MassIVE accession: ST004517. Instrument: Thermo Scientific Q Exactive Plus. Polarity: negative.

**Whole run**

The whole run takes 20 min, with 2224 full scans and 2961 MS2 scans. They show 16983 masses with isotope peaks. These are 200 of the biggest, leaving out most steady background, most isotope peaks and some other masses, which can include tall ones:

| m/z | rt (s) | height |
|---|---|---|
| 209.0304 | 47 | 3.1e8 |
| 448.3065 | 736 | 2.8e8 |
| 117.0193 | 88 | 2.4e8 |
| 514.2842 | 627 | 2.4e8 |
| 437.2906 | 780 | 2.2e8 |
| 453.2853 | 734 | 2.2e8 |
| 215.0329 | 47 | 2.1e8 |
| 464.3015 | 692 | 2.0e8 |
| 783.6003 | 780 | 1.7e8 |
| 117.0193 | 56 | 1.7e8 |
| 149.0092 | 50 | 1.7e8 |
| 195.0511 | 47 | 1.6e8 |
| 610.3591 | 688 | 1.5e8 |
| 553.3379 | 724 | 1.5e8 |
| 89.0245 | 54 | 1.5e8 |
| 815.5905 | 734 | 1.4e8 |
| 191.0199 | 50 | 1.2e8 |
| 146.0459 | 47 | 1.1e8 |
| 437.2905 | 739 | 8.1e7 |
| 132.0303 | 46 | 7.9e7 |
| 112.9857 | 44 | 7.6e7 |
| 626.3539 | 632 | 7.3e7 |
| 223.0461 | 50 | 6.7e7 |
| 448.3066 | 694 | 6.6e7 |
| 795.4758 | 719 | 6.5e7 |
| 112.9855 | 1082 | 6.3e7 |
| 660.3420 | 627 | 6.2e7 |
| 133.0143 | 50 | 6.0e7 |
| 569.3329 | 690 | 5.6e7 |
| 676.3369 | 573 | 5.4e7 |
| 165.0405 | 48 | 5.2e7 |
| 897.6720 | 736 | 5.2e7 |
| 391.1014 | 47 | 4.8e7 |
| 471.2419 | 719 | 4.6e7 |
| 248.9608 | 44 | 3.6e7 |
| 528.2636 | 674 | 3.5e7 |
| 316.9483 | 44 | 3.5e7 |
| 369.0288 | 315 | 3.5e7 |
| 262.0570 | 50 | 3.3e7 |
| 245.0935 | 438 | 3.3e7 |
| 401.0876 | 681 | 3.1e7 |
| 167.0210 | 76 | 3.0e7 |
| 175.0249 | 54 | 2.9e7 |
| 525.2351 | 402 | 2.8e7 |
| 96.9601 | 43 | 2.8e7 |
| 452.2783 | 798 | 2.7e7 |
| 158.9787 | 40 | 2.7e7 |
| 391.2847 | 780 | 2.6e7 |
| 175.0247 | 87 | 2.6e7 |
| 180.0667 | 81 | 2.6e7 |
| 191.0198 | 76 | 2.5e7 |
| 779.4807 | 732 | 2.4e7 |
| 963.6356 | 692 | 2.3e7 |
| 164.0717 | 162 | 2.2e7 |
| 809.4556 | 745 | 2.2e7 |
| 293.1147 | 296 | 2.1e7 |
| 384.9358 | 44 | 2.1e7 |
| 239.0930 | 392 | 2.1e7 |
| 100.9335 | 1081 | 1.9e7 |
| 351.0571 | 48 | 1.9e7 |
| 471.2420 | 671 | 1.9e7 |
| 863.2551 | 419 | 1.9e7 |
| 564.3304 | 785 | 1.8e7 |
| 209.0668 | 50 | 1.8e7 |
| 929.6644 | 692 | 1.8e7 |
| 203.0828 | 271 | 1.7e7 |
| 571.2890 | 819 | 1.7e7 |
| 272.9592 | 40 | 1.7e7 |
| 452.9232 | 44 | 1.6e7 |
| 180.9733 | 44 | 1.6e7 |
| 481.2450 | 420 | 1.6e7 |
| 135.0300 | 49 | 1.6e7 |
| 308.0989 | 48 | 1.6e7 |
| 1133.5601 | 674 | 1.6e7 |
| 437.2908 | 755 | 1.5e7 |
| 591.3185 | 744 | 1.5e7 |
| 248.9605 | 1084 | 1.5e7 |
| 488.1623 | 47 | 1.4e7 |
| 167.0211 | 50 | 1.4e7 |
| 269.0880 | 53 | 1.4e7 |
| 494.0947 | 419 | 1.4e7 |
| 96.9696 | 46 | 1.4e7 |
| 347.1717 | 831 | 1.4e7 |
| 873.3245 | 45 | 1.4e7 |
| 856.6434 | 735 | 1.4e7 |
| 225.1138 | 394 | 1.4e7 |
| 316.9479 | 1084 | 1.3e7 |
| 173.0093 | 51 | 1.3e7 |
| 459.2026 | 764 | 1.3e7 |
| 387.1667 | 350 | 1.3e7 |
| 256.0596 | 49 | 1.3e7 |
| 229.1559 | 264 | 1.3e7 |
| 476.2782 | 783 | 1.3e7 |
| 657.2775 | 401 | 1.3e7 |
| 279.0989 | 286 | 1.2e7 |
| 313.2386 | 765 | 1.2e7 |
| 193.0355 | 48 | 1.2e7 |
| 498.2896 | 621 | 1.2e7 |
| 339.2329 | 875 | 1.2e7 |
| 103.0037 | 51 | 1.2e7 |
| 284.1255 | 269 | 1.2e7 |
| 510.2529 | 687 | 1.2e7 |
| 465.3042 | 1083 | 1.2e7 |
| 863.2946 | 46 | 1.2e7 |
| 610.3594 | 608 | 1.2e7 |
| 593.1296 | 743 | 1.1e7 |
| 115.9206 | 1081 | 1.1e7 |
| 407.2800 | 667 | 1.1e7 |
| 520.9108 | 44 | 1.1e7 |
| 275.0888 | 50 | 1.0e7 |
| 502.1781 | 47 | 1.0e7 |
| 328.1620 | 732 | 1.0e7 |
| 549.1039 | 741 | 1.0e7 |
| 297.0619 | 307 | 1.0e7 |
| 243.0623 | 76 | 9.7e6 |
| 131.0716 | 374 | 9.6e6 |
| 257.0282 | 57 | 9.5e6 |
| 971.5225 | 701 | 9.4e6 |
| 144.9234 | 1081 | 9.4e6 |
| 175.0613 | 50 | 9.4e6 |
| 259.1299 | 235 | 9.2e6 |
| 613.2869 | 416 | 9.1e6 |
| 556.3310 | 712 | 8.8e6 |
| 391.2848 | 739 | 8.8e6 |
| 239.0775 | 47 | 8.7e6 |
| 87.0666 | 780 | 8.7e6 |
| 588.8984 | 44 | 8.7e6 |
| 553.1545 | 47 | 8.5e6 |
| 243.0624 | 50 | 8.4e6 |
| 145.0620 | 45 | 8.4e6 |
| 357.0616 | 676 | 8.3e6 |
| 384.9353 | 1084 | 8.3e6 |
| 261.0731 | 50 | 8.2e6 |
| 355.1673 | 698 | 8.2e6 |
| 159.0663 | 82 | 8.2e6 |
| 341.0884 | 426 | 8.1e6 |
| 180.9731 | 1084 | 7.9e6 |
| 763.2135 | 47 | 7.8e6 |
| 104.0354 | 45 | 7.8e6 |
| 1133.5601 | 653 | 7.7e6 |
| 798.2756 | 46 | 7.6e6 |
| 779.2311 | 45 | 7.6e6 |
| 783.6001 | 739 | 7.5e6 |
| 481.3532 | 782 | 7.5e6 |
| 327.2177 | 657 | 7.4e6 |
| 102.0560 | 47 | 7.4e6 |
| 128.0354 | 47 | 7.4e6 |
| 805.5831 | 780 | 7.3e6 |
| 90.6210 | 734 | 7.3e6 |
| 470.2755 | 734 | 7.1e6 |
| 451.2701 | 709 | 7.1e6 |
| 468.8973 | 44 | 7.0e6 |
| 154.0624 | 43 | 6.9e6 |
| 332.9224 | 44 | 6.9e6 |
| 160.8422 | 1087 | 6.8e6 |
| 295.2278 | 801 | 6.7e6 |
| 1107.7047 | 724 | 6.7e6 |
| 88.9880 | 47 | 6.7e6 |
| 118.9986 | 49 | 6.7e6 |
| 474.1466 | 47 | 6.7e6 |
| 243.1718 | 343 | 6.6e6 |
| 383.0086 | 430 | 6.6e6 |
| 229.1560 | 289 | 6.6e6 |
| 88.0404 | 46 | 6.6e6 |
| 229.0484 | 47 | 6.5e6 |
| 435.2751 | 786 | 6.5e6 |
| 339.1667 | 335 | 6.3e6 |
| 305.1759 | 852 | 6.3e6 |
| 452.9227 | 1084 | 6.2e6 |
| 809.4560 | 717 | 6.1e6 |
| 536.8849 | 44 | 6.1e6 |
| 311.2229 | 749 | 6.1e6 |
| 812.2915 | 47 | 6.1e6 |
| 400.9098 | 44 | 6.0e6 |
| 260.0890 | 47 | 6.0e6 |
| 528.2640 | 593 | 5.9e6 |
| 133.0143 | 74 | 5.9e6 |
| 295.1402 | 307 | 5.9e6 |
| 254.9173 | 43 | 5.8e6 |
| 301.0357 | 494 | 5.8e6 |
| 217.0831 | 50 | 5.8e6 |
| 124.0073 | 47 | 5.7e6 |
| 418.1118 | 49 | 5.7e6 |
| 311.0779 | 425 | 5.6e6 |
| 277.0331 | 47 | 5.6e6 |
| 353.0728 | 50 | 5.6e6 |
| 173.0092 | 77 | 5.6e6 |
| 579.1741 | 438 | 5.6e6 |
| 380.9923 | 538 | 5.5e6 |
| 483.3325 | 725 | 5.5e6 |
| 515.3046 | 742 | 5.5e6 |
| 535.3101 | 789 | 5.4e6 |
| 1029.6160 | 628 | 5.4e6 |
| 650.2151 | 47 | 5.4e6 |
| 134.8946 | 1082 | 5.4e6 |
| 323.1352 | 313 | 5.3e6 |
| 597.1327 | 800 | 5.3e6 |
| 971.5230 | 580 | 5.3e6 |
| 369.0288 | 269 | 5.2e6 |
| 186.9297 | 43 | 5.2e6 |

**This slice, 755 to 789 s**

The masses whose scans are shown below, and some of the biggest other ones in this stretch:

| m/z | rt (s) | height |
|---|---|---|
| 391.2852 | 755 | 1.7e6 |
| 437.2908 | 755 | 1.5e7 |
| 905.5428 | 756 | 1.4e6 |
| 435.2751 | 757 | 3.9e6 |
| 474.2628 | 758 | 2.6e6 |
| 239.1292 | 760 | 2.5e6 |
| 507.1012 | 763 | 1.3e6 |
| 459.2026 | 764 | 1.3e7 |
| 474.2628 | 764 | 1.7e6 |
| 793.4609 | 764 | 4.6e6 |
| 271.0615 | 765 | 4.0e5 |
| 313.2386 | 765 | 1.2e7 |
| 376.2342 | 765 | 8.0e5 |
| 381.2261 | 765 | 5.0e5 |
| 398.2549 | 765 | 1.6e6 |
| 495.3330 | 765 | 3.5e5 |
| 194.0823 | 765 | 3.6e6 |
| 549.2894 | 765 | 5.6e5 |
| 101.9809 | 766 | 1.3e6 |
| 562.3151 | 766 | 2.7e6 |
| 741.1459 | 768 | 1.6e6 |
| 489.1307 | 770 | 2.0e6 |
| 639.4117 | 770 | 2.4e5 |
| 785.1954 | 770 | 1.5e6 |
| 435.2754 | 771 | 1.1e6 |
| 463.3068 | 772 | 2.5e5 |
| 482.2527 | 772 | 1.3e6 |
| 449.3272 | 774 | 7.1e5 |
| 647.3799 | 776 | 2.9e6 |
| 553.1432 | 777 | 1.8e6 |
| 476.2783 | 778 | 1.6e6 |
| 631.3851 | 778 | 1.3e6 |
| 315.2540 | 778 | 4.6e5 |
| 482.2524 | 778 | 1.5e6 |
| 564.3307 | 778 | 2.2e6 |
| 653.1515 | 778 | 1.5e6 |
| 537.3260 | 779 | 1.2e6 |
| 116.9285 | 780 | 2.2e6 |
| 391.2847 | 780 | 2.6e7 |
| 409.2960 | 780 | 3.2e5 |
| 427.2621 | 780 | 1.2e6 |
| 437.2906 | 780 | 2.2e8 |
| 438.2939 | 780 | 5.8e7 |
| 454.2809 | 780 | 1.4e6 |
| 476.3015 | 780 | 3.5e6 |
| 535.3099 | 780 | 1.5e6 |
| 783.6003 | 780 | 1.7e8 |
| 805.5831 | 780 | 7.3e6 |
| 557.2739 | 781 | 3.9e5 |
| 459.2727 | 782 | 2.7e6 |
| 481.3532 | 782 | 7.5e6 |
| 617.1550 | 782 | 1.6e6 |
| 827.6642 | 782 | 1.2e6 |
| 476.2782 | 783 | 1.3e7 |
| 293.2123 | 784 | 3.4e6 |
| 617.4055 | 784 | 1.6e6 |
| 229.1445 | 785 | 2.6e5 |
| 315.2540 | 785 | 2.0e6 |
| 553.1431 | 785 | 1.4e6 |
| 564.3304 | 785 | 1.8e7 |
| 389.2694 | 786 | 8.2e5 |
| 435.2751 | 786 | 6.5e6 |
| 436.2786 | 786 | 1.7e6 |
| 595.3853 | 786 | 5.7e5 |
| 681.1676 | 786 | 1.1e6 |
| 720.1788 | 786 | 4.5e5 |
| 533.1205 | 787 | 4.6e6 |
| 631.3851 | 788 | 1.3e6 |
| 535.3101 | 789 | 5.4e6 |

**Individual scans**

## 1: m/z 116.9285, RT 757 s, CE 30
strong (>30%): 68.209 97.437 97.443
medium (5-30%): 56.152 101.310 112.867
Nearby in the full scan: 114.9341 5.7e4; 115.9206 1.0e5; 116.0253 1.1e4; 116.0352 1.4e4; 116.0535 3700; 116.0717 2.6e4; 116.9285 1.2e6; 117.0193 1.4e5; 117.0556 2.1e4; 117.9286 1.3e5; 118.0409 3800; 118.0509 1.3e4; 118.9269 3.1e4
Likely inorganic or metal-containing ion. A better scan would help confirm this. (p = 0.78)

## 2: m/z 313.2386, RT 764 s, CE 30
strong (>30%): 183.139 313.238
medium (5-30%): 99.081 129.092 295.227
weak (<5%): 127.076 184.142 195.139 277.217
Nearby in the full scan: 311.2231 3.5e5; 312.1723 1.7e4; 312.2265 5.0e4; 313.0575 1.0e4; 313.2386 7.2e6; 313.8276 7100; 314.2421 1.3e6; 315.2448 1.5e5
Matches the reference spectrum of FA 18:1;O2: C18H34O4, ion [M-H]-. Only the carbons, unsaturation and extra oxygens of the chain are known.
Assigned peaks: 313.238: C18H33O4- precursor | 295.227: C18H31O3- loss of H2O | 277.217: C18H29O2- loss of 2 H2O | 195.139: C12H19O2- | 183.139: C11H19O2- | 129.092: C7H13O2- | 127.076: C7H11O2- | 99.081: C6H11O-

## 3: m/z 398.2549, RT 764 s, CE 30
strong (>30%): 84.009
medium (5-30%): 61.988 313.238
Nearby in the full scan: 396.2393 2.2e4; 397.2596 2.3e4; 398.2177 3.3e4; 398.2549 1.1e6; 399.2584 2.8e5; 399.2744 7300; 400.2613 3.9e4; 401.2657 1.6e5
Precursor ion composition C21H36NO6-; no structure assigned.
Assigned peaks: 313.238: C18H33O4- loss of C3H3NO2 | 84.009: C3H2NO2-

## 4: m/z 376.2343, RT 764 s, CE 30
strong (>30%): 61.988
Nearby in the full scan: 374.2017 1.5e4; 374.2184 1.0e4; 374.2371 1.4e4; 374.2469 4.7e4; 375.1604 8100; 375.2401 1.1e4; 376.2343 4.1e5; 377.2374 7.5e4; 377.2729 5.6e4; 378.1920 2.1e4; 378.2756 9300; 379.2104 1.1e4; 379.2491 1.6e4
Elutes with scan 2, and together they fit one molecule, C18H34O4, as [M-H]- there and [M+NO3]- here. That would make the ion C18H34NO7-.

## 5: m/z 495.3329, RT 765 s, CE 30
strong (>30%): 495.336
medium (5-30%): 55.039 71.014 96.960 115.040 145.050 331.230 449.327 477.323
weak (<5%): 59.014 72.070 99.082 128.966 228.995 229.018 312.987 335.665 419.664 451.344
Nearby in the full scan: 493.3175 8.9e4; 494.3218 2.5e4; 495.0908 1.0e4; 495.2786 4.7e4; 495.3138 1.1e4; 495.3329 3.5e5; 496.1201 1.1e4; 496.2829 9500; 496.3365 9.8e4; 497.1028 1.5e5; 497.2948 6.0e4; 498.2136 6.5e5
Precursor loses H2O to 477.323, CH2O2 to 449.327. Low-mass fragments fit 115.040 C5H7O3-, 99.082 C6H11O-, 71.014 C3H3O2-, 59.014 C2H3O2-.

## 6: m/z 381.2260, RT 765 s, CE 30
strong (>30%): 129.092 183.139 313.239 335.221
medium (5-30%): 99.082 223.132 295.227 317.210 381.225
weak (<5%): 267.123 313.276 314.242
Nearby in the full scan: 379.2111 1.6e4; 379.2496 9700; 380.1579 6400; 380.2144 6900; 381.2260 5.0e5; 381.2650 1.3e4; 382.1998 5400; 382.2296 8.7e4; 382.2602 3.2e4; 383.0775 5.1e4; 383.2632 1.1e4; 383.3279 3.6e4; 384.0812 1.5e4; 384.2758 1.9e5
Elutes with scan 2, and the two masses fit one molecule, C18H34O4, as [M-H]- there and [M-H+HCOONa]- here. So this ion is probably C19H34NaO6-.
Assigned peaks: 381.225: C19H34NaO6- precursor | 335.221: C18H32NaO4- loss of CH2O2 | 317.210: C18H30NaO3- loss of CH2O2 + H2O | 313.239: C18H33O4- loss of CHNaO2 | 295.227: C18H31O3- loss of CH3NaO3 | 223.132: C11H20NaO3- | 183.139: C11H19O2- | 129.092: C7H13O2- | 99.082: C6H11O-

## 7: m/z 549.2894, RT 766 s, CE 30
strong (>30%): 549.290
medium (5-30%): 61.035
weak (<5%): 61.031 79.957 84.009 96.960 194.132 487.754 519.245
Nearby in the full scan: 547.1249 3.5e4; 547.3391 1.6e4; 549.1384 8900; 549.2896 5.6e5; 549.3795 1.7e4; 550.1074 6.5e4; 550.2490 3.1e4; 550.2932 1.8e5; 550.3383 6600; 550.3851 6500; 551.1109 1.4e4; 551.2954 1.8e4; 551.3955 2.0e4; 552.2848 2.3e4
Ion formula probably C30H45O7S-.

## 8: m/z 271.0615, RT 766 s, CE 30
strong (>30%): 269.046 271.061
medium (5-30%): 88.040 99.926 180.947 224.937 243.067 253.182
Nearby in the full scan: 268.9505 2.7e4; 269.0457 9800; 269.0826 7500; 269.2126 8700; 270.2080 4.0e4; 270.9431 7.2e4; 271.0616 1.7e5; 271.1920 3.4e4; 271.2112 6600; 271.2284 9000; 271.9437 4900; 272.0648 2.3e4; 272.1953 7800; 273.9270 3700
Ion C15H11O5-, likely [M-H]- of C15H12O5; structure open.

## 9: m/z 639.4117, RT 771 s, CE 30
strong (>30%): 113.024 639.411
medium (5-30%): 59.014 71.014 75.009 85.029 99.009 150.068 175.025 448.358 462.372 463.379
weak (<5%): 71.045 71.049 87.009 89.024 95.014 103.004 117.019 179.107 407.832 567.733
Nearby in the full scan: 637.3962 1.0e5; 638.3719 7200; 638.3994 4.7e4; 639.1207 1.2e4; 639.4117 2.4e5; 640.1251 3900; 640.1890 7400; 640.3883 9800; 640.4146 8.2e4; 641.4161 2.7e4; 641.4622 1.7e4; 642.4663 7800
Ion C35H59O10-, likely [M-H]- of C35H60O10; structure open. (p = 0.96).
Assigned peaks: 639.411: C35H59O10- precursor | 463.379: C29H51O4- | 462.372: C29H50O4-• | 179.107: C11H15O2- | 175.025: C6H7O6- | 150.068: C9H10O2-• | 117.019: C4H5O4- | 113.024: C5H5O3- | 103.004: C3H3O4- | 99.009: C4H3O3- | 95.014: C5H3O2- | 89.024: C3H5O3- | 87.009: C3H3O3- | 85.029: C4H5O2- | 75.009: C2H3O3- | 71.014: C3H3O2- | 59.014: C2H3O2-

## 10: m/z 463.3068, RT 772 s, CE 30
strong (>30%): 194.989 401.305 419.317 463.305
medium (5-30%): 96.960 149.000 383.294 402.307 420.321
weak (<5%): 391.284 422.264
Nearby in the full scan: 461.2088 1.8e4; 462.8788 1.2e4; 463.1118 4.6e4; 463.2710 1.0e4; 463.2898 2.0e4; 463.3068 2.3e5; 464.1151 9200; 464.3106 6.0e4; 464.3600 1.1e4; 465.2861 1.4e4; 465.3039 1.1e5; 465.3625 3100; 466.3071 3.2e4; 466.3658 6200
Ion C27H43O6-, likely [M-H]- of C27H44O6; structure open. (p = 0.74). Class: Steroids and steroid derivatives.
Assigned peaks: 463.305: C27H43O6- precursor | 419.317: C26H43O4- loss of CO2 | 401.305: C26H41O3- loss of CH2O3 | 391.284: C24H39O4- loss of C3H4O2 | 383.294: C26H39O2- loss of CH4O4

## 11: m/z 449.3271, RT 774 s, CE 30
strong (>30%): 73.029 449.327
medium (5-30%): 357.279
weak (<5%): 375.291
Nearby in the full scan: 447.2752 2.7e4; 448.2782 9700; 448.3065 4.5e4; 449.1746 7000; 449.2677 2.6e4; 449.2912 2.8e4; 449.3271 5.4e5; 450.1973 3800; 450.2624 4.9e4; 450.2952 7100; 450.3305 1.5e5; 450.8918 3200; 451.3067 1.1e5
Ion C27H45O5-, likely [M-H]- of C27H46O5; structure open. (p = 0.98). Class: Steroids and steroid derivatives.
Chance of each structure for C27H46O5 [M-H]-: 3alpha,7alpha,24-trihydroxy-5beta-cholestan-26-oic acid, CC(CCC(O)C(C)C(=O)O)C1CCC2C3C(O)CC4CC(O)CCC4(C)C3CCC12C: 0.07 | 3alpha,12alpha,24R-Trihydroxy-5beta-cholestan-26-oic acid, CC(CCC(O)C(C)C(=O)O)C1CCC2C3CCC4CC(O)CCC4(C)C3CC(O)C12C: 0.03 | something else: 0.90
Assigned peaks: 449.327: C27H45O5- precursor | 375.291: C24H39O3- loss of C3H6O2 | 357.279: C24H37O2- loss of C3H8O3 | 73.029: C3H5O2-

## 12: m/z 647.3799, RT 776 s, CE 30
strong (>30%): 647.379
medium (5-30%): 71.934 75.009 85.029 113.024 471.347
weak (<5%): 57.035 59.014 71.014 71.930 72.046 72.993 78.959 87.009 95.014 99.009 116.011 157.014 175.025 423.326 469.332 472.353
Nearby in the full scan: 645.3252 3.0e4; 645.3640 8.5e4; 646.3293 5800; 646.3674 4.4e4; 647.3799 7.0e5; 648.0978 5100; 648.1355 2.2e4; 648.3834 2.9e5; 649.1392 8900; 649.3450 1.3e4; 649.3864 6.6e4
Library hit: Olean-12-en-28-oic acid, 3-(beta-D-glucopyranuronosyloxy)-23-hydroxy-, (3beta,5xi,9xi,18xi)-; C36H56O10; [M-H]-; C12CC=C3C4CC(C)(C)CCC4(C(=O)O)CCC3(C)C1(C)CCC1C(C)(CO)C(OC3OC(C(=O)O)C(O)C(O)C3O)CCC12C. No standard was run, so an isomer is possible. Class: Lipids and lipid-like molecules > Prenol lipids.
Assigned peaks: 647.379: C36H55O10- precursor | 471.347: C30H47O4- | 469.332: C30H45O4- | 423.326: C29H43O2- | 175.025: C6H7O6- | 157.014: C6H5O5- | 113.024: C5H5O3- | 99.009: C4H3O3- | 95.014: C5H3O2- | 87.009: C3H3O3- | 85.029: C4H5O2- | 75.009: C2H3O3- | 72.993: C2HO3- | 71.014: C3H3O2- | 59.014: C2H3O2- | 57.035: C3H5O-

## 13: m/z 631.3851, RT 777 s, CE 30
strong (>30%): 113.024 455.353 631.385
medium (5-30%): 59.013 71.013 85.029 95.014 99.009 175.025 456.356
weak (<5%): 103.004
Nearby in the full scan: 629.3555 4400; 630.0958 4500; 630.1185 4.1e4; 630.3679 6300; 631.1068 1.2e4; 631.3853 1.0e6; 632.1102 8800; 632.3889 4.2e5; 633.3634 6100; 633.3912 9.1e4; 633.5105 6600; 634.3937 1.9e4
Ion formula C36H55O9-; adduct and structure open. (p = 0.99).
Assigned peaks: 631.385: C36H55O9- precursor | 455.353: C30H47O3- | 175.025: C6H7O6- | 113.024: C5H5O3- | 103.004: C3H3O4- | 99.009: C4H3O3- | 95.014: C5H3O2- | 85.029: C4H5O2- | 71.013: C3H3O2- | 59.013: C2H3O2-

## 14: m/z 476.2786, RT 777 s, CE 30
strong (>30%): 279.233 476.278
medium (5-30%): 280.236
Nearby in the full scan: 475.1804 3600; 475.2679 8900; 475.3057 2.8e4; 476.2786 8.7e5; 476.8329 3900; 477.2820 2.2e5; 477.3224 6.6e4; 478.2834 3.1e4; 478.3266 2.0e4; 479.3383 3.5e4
Level 3: LPE 18:2 | C23H44NO7P | [M-H]-.
Assigned peaks: 476.278: C23H43NO7P- precursor | 279.233: C18H31O2-

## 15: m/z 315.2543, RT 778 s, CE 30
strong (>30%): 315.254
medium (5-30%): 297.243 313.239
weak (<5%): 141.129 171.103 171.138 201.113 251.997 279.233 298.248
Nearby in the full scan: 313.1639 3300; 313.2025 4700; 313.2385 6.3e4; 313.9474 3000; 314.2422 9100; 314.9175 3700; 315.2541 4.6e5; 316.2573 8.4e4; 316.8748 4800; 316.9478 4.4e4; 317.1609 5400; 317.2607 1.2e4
Tentative: 9,10-Dihydroxystearic acid (C18H36O4, [M-H]-), CCCCCCCCC(O)C(O)CCCCCCCC(=O)O, or a close isomer. In shorthand, FA 18:0;O2. Branching and double-bond position are not determined by this spectrum. Compound class: Fatty Acyls.
Assigned peaks: 315.254: C18H35O4- precursor | 297.243: C18H33O3- loss of H2O | 279.233: C18H31O2- loss of 2 H2O | 201.113: C10H17O4- | 171.103: C9H15O3- | 141.129: C9H17O-

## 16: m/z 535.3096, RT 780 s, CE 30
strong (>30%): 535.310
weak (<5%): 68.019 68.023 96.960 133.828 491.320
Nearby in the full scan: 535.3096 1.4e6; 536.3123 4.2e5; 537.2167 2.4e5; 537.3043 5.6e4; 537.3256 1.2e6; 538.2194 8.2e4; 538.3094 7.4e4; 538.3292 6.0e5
Tentative formulas, best first: C30H47O6S- 0.12. Precursor loses CO2 to 491.320.

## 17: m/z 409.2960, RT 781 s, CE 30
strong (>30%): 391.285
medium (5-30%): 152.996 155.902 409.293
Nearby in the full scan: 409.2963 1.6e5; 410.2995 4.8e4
Ion formula C24H41O5-; adduct and structure open. (p = 0.98).
Chance of each structure for C24H42O5 [M-H]-: CC(CCCC(O)O)C1CCC2C1C(O)CC1C2C(O)CC2CC(O)CCC21C: 0.12 | something else: 0.88
Assigned peaks: 409.293: C24H41O5- precursor | 391.285: C24H39O4- loss of H2O

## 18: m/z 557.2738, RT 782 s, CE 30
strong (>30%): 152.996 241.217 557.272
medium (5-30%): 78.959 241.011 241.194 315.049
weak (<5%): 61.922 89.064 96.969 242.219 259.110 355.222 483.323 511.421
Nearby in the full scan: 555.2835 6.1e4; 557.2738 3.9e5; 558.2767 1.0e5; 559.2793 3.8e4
Level 3: LPI 15:0 | C24H47O12P | [M-H]-.
Assigned peaks: 557.272: C24H46O12P- precursor | 315.049: C9H16O10P- | 259.110: C12H20O4P- | 241.217: C15H29O2- | 241.011: C6H10O8P- | 152.996: C3H6O5P- | 96.969: H2O4P- | 78.959: O3P-

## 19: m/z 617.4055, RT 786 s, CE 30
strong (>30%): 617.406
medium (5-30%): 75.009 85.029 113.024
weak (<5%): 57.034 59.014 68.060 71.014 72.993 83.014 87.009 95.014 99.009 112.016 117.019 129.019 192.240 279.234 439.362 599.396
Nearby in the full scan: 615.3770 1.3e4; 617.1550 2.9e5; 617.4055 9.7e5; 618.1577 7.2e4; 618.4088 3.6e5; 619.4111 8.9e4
Ion C36H57O8-, likely [M-H]- of C36H58O8; structure open. (p = 0.93).
Assigned peaks: 617.406: C36H57O8- precursor | 599.396: C36H55O7- loss of H2O | 129.019: C5H5O4- | 117.019: C4H5O4- | 113.024: C5H5O3- | 99.009: C4H3O3- | 95.014: C5H3O2- | 87.009: C3H3O3- | 85.029: C4H5O2- | 83.014: C4H3O2- | 75.009: C2H3O3- | 72.993: C2HO3- | 71.014: C3H3O2- | 59.014: C2H3O2- | 57.034: C3H5O-

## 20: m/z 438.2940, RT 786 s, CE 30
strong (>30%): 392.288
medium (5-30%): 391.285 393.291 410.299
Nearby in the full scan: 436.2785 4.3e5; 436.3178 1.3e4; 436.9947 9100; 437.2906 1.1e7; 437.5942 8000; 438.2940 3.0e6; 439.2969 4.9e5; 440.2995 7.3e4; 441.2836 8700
Ion formula C25H41O6-; adduct and structure open. What was isolated is the M+1 isotope of that ion.

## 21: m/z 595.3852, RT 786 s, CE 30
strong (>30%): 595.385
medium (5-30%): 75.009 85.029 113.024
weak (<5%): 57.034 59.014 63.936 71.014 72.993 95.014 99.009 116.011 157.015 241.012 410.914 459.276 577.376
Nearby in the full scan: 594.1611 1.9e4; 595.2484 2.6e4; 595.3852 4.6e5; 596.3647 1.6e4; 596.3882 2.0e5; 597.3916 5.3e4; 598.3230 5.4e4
Ion C33H55O9-, likely [M-H]- of C33H56O9; structure open. (p = 0.93).
Assigned peaks: 595.385: C33H55O9- precursor | 577.376: C33H53O8- loss of H2O | 157.015: C6H5O5- | 113.024: C5H5O3- | 99.009: C4H3O3- | 95.014: C5H3O2- | 85.029: C4H5O2- | 75.009: C2H3O3- | 72.993: C2HO3- | 71.014: C3H3O2- | 59.014: C2H3O2- | 57.034: C3H5O-

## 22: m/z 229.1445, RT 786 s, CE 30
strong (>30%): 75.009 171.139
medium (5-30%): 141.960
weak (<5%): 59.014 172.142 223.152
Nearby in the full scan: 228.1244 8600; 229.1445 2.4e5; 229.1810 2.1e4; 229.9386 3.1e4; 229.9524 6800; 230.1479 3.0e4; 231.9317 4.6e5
[M-H]- of C12H22O4; a weak lead is 2-decanoyloxyacetic acid, CCCCCCCCCC(=O)OCC(=O)O or something close to it. (p = 0.51).
Chance of each structure for C12H22O4 [M-H]-: 2-decanoyloxyacetic acid, CCCCCCCCCC(=O)OCC(=O)O: 0.41 | (2-hydroxyacetyl) decanoate, CCCCCCCCCC(=O)OC(=O)CO: 0.08 | something else: 0.51
Assigned peaks: 171.139: C10H19O2- loss of C2H2O2 | 75.009: C2H3O3- | 59.014: C2H3O2-

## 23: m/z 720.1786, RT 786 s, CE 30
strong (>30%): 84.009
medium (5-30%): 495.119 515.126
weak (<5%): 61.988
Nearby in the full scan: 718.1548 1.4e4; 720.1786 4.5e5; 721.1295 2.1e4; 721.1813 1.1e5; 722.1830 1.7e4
Tentative formulas, best first: C25H39NO21P- 0.22. Low-mass fragments fit 84.009 C3H2NO2-.

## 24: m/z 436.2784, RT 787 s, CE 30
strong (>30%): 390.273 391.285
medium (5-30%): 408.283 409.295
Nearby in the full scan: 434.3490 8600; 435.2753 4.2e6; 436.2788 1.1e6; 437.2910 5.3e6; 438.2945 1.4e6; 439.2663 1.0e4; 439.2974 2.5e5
Ion formula C25H39O6-; adduct and structure open. (p = 0.92) Class: Steroids and steroid derivatives. What was isolated is the M+1 isotope of that ion.

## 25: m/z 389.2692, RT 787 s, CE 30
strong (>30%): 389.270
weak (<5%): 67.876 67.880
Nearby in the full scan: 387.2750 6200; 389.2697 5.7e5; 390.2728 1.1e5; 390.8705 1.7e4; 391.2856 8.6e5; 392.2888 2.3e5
Ion formula C24H37O4-; adduct and structure open. A better scan would help confirm this.

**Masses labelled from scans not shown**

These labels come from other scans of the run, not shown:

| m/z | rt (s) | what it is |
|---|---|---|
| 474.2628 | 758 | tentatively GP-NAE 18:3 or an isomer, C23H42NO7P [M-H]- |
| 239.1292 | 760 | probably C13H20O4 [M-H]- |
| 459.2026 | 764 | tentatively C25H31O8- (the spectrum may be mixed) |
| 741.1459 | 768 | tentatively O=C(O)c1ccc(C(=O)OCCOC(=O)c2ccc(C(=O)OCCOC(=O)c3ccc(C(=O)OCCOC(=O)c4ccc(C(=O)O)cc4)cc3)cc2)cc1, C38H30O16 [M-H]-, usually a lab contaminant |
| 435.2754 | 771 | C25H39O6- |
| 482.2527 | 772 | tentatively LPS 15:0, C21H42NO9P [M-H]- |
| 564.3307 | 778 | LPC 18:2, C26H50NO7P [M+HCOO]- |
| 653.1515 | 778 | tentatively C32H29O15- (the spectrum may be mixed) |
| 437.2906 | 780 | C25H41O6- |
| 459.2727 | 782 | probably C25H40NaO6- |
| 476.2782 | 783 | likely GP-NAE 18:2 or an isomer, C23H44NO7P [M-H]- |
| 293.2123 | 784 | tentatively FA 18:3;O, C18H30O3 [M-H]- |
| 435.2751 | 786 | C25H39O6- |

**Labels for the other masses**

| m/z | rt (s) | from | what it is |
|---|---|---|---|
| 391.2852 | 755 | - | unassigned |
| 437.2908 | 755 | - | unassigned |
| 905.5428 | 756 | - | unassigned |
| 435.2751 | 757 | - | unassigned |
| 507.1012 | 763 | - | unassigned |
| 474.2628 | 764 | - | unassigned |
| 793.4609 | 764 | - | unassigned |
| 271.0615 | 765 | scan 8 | probably C15H12O5 [M-H]- |
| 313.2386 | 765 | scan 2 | putatively FA 18:1;O2, C18H34O4 [M-H]- |
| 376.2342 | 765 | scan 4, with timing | probably [M+NO3]- of the molecule that gives 313.2386 (putatively FA 18:1;O2) |
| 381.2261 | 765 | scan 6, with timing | probably [M-H+HCOONa]- of the molecule that gives 313.2386 (putatively FA 18:1;O2) |
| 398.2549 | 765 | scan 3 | C21H36NO6- |
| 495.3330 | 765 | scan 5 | unassigned |
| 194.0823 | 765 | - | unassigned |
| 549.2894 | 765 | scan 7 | tentatively C30H45O7S- |
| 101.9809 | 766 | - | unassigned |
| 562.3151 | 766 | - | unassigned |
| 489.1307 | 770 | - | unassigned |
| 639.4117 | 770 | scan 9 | probably C35H60O10 [M-H]- |
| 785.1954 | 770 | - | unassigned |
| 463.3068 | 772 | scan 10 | probably C27H44O6 [M-H]- |
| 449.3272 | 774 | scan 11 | probably C27H46O5 [M-H]- |
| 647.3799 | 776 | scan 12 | putatively Olean-12-en-28-oic acid, 3-(beta-D-glucopyranuronosyloxy)-23-hydroxy-, (3beta,5xi,9xi,18xi)- or an isomer, C36H56O10 [M-H]- |
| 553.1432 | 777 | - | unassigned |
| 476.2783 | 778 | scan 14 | LPE 18:2, C23H44NO7P [M-H]- |
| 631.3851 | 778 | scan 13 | C36H55O9- |
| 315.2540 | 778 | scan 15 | tentatively 9,10-Dihydroxystearic acid or an isomer, C18H36O4 [M-H]- |
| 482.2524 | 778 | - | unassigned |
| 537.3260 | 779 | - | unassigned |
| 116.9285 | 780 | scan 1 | probably an inorganic or metal-containing ion |
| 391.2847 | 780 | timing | probably [M-H]- of the molecule that gives 437.2906 (C24H40O4) |
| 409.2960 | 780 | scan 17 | C24H41O5- |
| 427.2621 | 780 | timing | probably [M+Cl]- of the molecule that gives 437.2906 (C24H40O4) |
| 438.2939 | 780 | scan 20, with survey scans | probably an isotope peak of 437.2906 |
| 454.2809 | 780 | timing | probably [M+NO3]- of the molecule that gives 437.2906 (C24H40O4) |
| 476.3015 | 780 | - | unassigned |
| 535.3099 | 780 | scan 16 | unassigned |
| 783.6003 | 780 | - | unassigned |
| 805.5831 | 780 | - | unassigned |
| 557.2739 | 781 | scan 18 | LPI 15:0, C24H47O12P [M-H]- |
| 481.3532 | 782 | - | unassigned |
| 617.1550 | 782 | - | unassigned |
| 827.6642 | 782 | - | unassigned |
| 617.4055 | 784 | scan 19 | probably C36H58O8 [M-H]- |
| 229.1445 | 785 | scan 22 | tentatively 2-decanoyloxyacetic acid or an isomer, C12H22O4 [M-H]- |
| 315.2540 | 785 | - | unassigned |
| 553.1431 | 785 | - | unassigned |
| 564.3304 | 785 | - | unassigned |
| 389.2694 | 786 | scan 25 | probably C24H37O4- |
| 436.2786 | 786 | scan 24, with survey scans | probably an isotope peak of 435.2751 |
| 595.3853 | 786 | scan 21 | probably C33H56O9 [M-H]- |
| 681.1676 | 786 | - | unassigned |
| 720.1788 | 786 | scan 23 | unassigned |
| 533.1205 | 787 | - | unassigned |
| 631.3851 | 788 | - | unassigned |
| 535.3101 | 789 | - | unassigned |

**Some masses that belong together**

- At 765 s, 3 masses probably come from one molecule, putatively FA 18:1;O2 (C18H34O4): 313.2386 [M-H]-, 376.2342 [M+NO3]- and 381.2261 [M-H+HCOONa]-.
- At 780 s, 4 masses probably come from one molecule, C24H40O4: 437.2906 [M+HCOO]-, 391.2847 [M-H]-, 427.2621 [M+Cl]- and 454.2809 [M+NO3]-.